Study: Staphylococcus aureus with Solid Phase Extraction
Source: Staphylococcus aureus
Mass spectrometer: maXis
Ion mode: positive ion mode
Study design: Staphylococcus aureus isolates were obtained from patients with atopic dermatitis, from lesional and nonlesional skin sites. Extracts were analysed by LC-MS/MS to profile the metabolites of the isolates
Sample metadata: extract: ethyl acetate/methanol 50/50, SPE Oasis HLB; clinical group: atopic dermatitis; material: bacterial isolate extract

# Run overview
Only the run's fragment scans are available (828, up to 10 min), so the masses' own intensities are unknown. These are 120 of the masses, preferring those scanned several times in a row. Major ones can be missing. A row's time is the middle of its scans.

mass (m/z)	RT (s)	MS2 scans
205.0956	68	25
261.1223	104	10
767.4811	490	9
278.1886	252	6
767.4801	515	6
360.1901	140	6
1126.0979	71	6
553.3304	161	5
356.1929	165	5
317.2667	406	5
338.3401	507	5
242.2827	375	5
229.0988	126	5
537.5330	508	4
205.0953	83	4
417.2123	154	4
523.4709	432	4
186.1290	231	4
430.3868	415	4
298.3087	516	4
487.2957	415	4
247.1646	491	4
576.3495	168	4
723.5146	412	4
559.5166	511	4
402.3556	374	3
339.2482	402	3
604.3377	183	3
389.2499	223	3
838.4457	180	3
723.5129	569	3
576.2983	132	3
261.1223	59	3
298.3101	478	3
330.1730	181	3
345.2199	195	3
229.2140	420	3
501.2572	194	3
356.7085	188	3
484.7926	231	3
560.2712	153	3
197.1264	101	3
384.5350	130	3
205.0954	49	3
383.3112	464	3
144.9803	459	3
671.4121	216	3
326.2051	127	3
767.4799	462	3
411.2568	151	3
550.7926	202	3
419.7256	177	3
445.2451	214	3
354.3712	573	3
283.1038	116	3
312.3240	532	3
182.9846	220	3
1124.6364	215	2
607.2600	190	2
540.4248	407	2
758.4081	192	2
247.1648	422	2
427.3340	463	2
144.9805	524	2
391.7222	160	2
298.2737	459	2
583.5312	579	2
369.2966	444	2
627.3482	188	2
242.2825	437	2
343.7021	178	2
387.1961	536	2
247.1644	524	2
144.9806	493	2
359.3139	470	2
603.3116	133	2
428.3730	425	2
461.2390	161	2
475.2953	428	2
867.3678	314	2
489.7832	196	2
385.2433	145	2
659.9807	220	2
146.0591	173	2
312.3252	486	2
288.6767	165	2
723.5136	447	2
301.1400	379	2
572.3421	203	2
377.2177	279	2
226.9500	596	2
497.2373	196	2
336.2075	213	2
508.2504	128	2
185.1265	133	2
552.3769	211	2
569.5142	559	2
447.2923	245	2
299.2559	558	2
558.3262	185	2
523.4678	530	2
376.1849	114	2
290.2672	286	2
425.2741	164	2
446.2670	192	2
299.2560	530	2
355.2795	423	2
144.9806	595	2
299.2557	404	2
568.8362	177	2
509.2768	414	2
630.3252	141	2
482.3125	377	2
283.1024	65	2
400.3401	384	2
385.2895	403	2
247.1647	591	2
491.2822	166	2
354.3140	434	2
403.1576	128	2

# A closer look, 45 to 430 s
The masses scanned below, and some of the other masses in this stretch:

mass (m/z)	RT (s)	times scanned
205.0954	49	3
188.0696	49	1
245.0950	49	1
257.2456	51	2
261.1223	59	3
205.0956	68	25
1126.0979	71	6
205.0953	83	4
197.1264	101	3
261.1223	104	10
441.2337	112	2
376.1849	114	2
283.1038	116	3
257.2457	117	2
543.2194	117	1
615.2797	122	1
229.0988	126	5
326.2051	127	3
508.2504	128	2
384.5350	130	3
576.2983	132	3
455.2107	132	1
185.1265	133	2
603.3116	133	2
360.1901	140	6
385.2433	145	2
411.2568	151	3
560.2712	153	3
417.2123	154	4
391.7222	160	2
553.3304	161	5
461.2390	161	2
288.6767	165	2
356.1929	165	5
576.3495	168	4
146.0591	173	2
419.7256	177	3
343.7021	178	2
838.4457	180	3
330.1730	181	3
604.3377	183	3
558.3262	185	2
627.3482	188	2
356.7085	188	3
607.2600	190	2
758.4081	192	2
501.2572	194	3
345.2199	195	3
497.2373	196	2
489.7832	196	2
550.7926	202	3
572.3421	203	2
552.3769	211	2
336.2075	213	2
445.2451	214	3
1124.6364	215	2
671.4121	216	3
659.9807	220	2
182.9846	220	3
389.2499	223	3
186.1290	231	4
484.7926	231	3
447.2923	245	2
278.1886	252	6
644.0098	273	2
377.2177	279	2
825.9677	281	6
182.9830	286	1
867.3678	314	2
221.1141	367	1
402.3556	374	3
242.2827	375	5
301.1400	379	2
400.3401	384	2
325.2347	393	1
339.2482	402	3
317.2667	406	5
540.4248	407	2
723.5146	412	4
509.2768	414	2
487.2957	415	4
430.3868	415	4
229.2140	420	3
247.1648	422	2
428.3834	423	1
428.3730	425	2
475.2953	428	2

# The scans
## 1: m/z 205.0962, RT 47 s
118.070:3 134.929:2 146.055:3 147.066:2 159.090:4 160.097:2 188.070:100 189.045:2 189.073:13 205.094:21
Likely formula C11H12N2O2 ([M+H]+, ion C11H13N2O2+). A better scan would help confirm this.
Peaks:
159.090: C10H11N2+
188.070: C11H10NO2+
205.094: C11H13N2O2+ (precursor)
Possible structures for C11H12N2O2 [M+H]+ (probability):
2-(1H-indol-3-ylmethylamino)acetic acid, O=C(O)CNCc1c[nH]c2ccccc12 (0.12)
Tryptophan, NC(Cc1c[nH]c2ccccc12)C(=O)O (0.12)
Isotryptophan, NC(Cc1cc2ccccc2[nH]1)C(=O)O (0.07)
other (0.69)

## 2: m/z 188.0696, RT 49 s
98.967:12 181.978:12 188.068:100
Comes out with scan 1, and the two masses fit one molecule, C11H12N2O2, as [M+H]+ there and [M+H-NH3]+ here. So this ion is probably C11H10NO2+.

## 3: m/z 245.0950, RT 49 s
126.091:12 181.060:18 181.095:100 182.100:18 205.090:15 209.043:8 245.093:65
[M+H]+ of C10H16N2O3S; a weak lead is Cyclo(L-Pro-OMet), C[S+]([O-])CCC1NC(=O)C2CCCN2C1=O or something close to it. Class: Carboxylic acids and derivatives. A better scan would help confirm this.
Peaks:
126.091: C7H12NO+
181.060: C8H9N2O3+
181.095: C9H13N2O2+
205.090: C9H17O3S+
245.093: C10H17N2O3S+ (precursor)

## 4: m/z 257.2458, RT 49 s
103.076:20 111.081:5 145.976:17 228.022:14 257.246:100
Best ion formula, uncertain: C16H33O2+. A better scan would help confirm this.

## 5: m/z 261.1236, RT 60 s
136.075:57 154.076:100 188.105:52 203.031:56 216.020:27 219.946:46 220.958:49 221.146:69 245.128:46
Best ion formula, uncertain: C14H17N2O3+. A better scan would help confirm this.

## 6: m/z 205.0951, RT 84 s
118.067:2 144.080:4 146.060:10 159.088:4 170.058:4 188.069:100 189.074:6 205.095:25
[M+H]+ of C11H12N2O2, probably Tryptophan, NC(Cc1c[nH]c2ccccc12)C(=O)O. Class: Indoles and derivatives.
Peaks:
144.080: C10H10N+
146.060: C9H8NO+
188.069: C11H10NO2+
205.095: C11H13N2O2+ (precursor)
Possible structures for C11H12N2O2 [M+H]+ (probability):
Tryptophan, NC(Cc1c[nH]c2ccccc12)C(=O)O (0.83)
other (0.17)

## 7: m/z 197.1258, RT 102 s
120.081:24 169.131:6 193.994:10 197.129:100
Composition C10H17N2O2+; not identified further. A better scan would help confirm this.
Peaks:
120.081: C8H10N+
197.129: C10H17N2O2+ (precursor)
Possible structures for C10H16N2O2 [M+H]+ (probability):
N-(2-oxoazepan-3-yl)but-2-enamide, CC=CC(=O)NC1CCCCNC1=O (0.13)
other (0.87)

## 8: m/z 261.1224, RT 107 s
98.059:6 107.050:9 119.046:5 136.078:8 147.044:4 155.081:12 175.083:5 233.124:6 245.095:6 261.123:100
[M+H]+ of C14H16N2O3; probably cyclo(tyrosyl-prolyl), O=C1NC(Cc2ccc(O)cc2)C(=O)N2CCCC12 or a near isomer. Class: Carboxylic acids and derivatives.
Peaks:
98.059: C5H8NO+
107.050: C7H7O+
119.046: C3H7N2O3+
147.044: C9H7O2+
155.081: C7H11N2O2+
261.123: C14H17N2O3+ (precursor)

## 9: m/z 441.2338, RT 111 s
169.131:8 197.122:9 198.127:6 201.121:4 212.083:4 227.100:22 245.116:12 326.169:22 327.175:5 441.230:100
Likely formula C20H32N4O7 ([M+H]+, ion C20H33N4O7+). A better scan would help confirm this.
Peaks:
169.131: C9H17N2O+
197.122: C5H17N4O4+
198.127: C14H16N+
201.121: C9H17N2O3+
245.116: C15H17O3+
326.169: C15H24N3O5+
441.230: C20H33N4O7+ (precursor)

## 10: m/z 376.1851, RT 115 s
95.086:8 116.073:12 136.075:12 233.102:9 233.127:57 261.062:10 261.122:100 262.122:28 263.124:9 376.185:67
[M+H]+ of C19H25N3O5; a weak lead is Pro-Tyr-Pro, O=C(NC(Cc1ccc(O)cc1)C(=O)N1CCCC1C(=O)O)C1CCCN1 or something close to it.
Peaks:
95.086: C7H11+
136.075: C8H10NO+
233.127: C13H17N2O2+
261.122: C14H17N2O3+
262.122: C18H16NO+
376.185: C19H26N3O5+ (precursor)
Possible structures for C19H25N3O5 [M+H]+ (probability):
Pro-Tyr-Pro, O=C(NC(Cc1ccc(O)cc1)C(=O)N1CCCC1C(=O)O)C1CCCN1 (0.34)
NC(Cc1ccc(OC(=O)C2CCCN2)cc1)C(=O)OC(=O)C1CCCN1 (0.18)
Tyr-Pro-Pro, NC(Cc1ccc(O)cc1)C(=O)N1CCCC1C(=O)N1CCCC1C(=O)O (0.03)
other (0.45)

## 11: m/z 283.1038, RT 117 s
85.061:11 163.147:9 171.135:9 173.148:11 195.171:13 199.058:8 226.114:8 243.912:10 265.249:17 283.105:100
Composition C14H16N2NaO3+; not identified further. Another ion of the same compound would help confirm this.

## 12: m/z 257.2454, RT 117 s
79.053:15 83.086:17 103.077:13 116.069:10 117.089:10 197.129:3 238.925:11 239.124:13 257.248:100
Best ion formula, uncertain: C16H33O2+.

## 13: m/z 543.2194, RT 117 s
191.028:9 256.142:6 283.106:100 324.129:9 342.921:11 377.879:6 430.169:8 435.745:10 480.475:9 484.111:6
Composition C28H32N4NaO6+; not identified further. A better scan would help confirm this.
Peaks:
324.129: C16H19N3NaO3+
430.169: C23H25N3NaO4+

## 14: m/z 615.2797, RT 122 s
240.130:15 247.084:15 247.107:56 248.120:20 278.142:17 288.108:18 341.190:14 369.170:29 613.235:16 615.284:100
Likely formula C26H42N6O9S ([M+H]+, ion C26H43N6O9S+). Class: Polypeptides. A better scan would help confirm this.
Peaks:
240.130: C6H18N5O5+
247.107: C13H15N2O3+
615.284: C26H43N6O9S+ (precursor)
Possible structures for C26H42N6O9S [M+H]+ (probability):
CSCCC(NC(=O)C1CCCN1C(=O)C(CCC(=O)O)NC(=O)C(CCCCN)NC(=O)C1CCC(=O)N1)C(=O)O (in silico) (0.16)
other (0.84)

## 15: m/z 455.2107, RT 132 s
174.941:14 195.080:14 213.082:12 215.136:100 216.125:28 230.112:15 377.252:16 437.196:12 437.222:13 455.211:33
Composition C20H31N4O8+; not identified further. A better scan would help confirm this.

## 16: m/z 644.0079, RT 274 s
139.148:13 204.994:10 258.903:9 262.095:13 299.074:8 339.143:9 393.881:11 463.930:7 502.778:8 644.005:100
By mass alone: 139.148 C10H19+.

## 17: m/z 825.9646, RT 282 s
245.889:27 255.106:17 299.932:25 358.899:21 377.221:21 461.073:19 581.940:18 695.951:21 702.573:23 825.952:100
Unassigned.

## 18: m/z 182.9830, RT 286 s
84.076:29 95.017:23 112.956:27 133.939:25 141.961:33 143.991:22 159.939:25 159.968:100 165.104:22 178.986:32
Reads as inorganic or metal-containing ion. A better scan would help confirm this.

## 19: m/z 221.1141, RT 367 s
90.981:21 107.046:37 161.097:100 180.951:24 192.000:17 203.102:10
Composition C13H17O3+; not identified further. A better scan would help confirm this.

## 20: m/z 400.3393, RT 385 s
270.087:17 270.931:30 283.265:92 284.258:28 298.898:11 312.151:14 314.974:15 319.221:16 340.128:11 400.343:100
Best ion formula, uncertain: C23H46NO4+.
Peaks:
283.265: C18H35O2+
284.258: C17H34NO2+
400.343: C23H46NO4+ (precursor)

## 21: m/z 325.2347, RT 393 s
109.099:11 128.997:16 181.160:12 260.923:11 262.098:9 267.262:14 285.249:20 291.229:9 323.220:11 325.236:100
Composition C17H34NaO4+; not identified further. Another ion of the same compound would help confirm this.

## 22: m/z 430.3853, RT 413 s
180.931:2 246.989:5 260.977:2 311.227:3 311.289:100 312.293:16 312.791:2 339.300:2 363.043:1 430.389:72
Best ion formula, uncertain: C25H52NO4+. A better scan would help confirm this. Much of the strong signal is not assigned to this ion.

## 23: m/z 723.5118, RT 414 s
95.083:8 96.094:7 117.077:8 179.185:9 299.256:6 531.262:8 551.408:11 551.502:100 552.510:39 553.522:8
Likely formula C38H75O10P ([M+H]+, ion C38H76O10P+). Class: Glycerophospholipids.
Peaks:
299.256: C18H35O3+
551.502: C35H67O4+
553.522: C35H69O4+

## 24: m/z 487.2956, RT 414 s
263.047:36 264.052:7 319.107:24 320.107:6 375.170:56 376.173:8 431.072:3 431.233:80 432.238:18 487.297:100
[M+H]+ of C29H43O4P; best candidate, uncertain: CC(C)(C)c1cc2c(c(C(C)(C)C)c1)OP(=O)(O)Oc1c(cc(C(C)(C)C)cc1C(C)(C)C)C2. Class: Organic phosphoric acids and derivatives.
Peaks:
319.107: C17H20O4P+
375.170: C21H28O4P+
431.233: C25H36O4P+
487.297: C29H44O4P+ (precursor)
Possible structures for C29H43O4P [M+H]+ (probability):
CC(C)(C)c1cc2c(c(C(C)(C)C)c1)OP(=O)(O)Oc1c(cc(C(C)(C)C)cc1C(C)(C)C)C2 (0.56)
COP1(=O)Oc2c(cc(C(C)(C)C)cc2C(C)(C)C)-c2cc(C(C)(C)C)cc(C(C)(C)C)c2O1 (0.03)
CC(C)(C)c1cc(C(C)(C)C)c2cc1Cc1cc(c(C(C)(C)C)cc1C(C)(C)C)OP(=O)(O)O2 (0.03)
other (0.38)

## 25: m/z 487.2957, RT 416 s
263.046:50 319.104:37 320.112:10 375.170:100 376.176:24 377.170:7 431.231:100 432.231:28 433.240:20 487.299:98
[M+H]+ of C29H43O4P; best candidate, uncertain: CC(C)(C)c1cc2c(c(C(C)(C)C)c1)OP(=O)(O)Oc1c(cc(C(C)(C)C)cc1C(C)(C)C)C2. A better scan would help confirm this.
Peaks:
375.170: C21H28O4P+
431.231: C25H36O4P+
487.299: C29H44O4P+ (precursor)
Possible structures for C29H43O4P [M+H]+ (probability):
CC(C)(C)c1cc2c(c(C(C)(C)C)c1)OP(=O)(O)Oc1c(cc(C(C)(C)C)cc1C(C)(C)C)C2 (0.53)
other (0.47)

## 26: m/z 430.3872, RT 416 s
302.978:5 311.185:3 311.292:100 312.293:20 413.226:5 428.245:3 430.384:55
[M]+ of C25H52NO4; a weak lead is bis(2-hydroxyethyl)-methyl-(2-octadecanoyloxyethyl)azanium, CCCCCCCCCCCCCCCCCC(=O)OCC[N+](C)(CCO)CCO or something close to it.
Peaks:
311.292: C20H39O2+
430.384: C25H52NO4+ (precursor)

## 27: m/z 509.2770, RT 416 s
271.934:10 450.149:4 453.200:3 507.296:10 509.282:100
Appears at about the same time as scan 24, and the two masses fit one molecule, C29H43O4P, as [M+H]+ there and [M+Na]+ here. So this ion is probably C29H43NaO4P+.

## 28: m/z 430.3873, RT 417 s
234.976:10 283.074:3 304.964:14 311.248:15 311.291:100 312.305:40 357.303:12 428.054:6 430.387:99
Best ion formula, uncertain: C25H52NO4+. A better scan would help confirm this.
Peaks:
311.291: C20H39O2+
430.387: C25H52NO4+ (precursor)

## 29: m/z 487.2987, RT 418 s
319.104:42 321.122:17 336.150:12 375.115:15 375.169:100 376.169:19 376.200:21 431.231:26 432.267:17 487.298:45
[M+H]+ of C29H43O4P; best candidate, uncertain: CC(C)(C)c1cc2c(c(C(C)(C)C)c1)OP(=O)(O)Oc1c(cc(C(C)(C)C)cc1C(C)(C)C)C2. Class: Organic phosphoric acids and derivatives. A better scan would help confirm this.
Peaks:
321.122: C17H22O4P+
375.169: C21H28O4P+
431.231: C25H36O4P+
487.298: C29H44O4P+ (precursor)
Possible structures for C29H43O4P [M+H]+ (probability):
CC(C)(C)c1cc2c(c(C(C)(C)C)c1)OP(=O)(O)Oc1c(cc(C(C)(C)C)cc1C(C)(C)C)C2 (0.51)
COP1(=O)Oc2c(cc(C(C)(C)C)cc2C(C)(C)C)-c2cc(C(C)(C)C)cc(C(C)(C)C)c2O1 (0.03)
CC(C)(C)c1cc(C(C)(C)C)c2cc1Cc1cc(c(C(C)(C)C)cc1C(C)(C)C)OP(=O)(O)O2 (0.03)
other (0.43)

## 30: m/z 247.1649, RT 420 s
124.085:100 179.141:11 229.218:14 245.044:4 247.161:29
Composition C12H19N6+; not identified further. A better scan would help confirm this.
Peaks:
124.085: C6H10N3+

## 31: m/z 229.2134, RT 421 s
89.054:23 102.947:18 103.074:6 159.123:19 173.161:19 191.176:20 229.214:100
Composition C14H29O2+; not identified further. A better scan would help confirm this.

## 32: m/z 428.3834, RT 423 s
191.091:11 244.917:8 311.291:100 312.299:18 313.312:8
Tentative formulas, best first: C24H50N3O3+, score 0.23.

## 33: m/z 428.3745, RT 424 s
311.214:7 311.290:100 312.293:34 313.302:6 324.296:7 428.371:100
Best ion formula, uncertain: C25H50NO4+. A better scan would help confirm this.
Peaks:
311.290: C20H39O2+
428.371: C25H50NO4+ (precursor)

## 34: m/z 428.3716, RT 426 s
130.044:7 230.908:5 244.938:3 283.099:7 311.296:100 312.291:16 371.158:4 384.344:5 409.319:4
Best ion formula, uncertain: C25H50NO4+.
Peaks:
311.296: C20H39O2+
312.291: C19H38NO2+
384.344: C23H46NO3+

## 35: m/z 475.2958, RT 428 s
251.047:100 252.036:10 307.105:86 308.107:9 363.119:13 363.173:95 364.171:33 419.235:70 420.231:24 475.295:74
Likely formula C28H43O4P ([M+H]+, ion C28H44O4P+). Class: Organic phosphoric acids and derivatives.
Peaks:
307.105: C16H20O4P+
363.173: C20H28O4P+
419.235: C24H36O4P+
475.295: C28H44O4P+ (precursor)

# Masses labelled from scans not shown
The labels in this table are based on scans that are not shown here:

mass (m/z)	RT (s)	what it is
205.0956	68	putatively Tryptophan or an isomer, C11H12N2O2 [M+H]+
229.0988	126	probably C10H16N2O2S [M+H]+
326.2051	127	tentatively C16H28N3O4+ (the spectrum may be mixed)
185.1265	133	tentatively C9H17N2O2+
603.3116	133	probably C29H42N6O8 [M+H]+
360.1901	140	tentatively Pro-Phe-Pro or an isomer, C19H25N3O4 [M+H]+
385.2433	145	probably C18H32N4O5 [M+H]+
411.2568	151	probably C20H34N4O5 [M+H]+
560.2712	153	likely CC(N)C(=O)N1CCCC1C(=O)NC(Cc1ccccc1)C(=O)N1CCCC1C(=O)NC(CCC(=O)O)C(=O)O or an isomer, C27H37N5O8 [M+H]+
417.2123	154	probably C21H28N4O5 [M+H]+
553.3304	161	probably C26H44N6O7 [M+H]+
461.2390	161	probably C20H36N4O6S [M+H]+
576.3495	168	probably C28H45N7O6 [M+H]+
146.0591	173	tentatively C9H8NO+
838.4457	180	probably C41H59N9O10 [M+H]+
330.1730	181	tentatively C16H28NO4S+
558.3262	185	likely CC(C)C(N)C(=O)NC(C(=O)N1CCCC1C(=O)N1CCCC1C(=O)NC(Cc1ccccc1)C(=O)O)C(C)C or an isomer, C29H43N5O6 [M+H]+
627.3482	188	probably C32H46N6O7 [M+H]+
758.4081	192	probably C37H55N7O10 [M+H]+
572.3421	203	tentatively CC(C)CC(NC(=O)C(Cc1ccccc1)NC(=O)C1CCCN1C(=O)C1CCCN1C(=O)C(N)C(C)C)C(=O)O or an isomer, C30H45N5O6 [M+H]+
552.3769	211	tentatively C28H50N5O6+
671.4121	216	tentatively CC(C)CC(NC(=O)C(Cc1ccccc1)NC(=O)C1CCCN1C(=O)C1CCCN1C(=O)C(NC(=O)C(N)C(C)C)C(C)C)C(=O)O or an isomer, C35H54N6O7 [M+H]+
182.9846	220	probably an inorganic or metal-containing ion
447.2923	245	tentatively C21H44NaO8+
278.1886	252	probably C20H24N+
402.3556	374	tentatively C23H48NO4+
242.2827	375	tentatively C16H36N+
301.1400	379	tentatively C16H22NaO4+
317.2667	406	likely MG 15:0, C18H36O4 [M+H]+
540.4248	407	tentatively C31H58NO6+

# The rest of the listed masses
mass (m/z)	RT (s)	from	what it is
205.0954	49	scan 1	probably C11H12N2O2 [M+H]+
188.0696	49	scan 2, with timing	probably [M+H-NH3]+ of the molecule that gives 205.0954 (C11H12N2O2)
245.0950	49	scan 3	tentatively Cyclo(L-Pro-OMet) or an isomer, C10H16N2O3S [M+H]+
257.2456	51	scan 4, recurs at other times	tentatively C16H33O2+ (perhaps background, or a peak's tail)
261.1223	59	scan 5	tentatively C14H17N2O3+
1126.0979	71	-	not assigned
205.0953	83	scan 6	likely Tryptophan, C11H12N2O2 [M+H]+
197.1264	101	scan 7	probably C10H17N2O2+
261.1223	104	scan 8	likely cyclo(tyrosyl-prolyl) or an isomer, C14H16N2O3 [M+H]+
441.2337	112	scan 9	probably C20H32N4O7 [M+H]+
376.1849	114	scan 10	tentatively Pro-Tyr-Pro or an isomer, C19H25N3O5 [M+H]+
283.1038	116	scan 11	probably C14H16N2NaO3+
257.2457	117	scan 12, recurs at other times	tentatively C16H33O2+ (perhaps background, or a peak's tail)
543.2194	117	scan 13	probably C28H32N4NaO6+
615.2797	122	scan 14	probably C26H42N6O9S [M+H]+
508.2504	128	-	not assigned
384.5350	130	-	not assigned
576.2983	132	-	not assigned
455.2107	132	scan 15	probably C20H31N4O8+
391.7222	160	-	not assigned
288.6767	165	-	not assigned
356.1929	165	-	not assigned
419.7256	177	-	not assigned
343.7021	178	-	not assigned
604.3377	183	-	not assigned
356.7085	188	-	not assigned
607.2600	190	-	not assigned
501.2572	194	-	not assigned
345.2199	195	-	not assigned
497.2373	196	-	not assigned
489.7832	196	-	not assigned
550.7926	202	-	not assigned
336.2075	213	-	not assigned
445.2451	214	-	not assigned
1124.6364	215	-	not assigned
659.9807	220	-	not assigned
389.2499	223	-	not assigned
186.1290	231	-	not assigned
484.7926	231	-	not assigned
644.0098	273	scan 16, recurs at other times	not assigned (perhaps background, or a peak's tail)
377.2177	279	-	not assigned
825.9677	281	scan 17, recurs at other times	not assigned (perhaps background, or a peak's tail)
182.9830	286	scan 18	probably an inorganic or metal-containing ion
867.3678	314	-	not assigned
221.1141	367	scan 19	probably C13H17O3+
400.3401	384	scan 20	tentatively C23H46NO4+
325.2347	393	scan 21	probably C17H34NaO4+
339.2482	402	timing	probably [M+Na]+ of the molecule that gives 317.2667 (likely MG 15:0)
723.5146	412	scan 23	probably C38H75O10P [M+H]+
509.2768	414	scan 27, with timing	probably [M+Na]+ of the molecule that gives 487.2957 (C29H43O4P), usually a lab contaminant
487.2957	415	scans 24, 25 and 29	tentatively CC(C)(C)c1cc2c(c(C(C)(C)C)c1)OP(=O)(O)Oc1c(cc(C(C)(C)C)cc1C(C)(C)C)C2, C29H43O4P [M+H]+, usually a lab contaminant
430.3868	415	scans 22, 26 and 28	tentatively bis(2-hydroxyethyl)-methyl-(2-octadecanoyloxyethyl)azanium or an isomer, C25H52NO4 [M]+, usually a lab contaminant
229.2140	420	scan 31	probably C14H29O2+
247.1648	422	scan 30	probably C12H19N6+
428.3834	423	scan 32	not assigned
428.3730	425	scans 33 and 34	tentatively C25H50NO4+
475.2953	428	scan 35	probably C28H43O4P [M+H]+

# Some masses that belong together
- At 49 s, 2 masses probably come from one molecule, C11H12N2O2: 205.0954 [M+H]+ and 188.0696 [M+H-NH3]+.
- At 406 s, 2 masses probably come from one molecule, likely MG 15:0 (C18H36O4): 317.2667 [M+H]+ and 339.2482 [M+Na]+.
- At 415 s, 2 masses probably come from one molecule, tentatively CC(C)(C)c1cc2c(c(C(C)(C)C)c1)OP(=O)(O)Oc1c(cc(C(C)(C)C)cc1C(C)(C)C)C2 (C29H43O4P), usually a lab contaminant: 487.2957 [M+H]+ and 509.2768 [M+Na]+.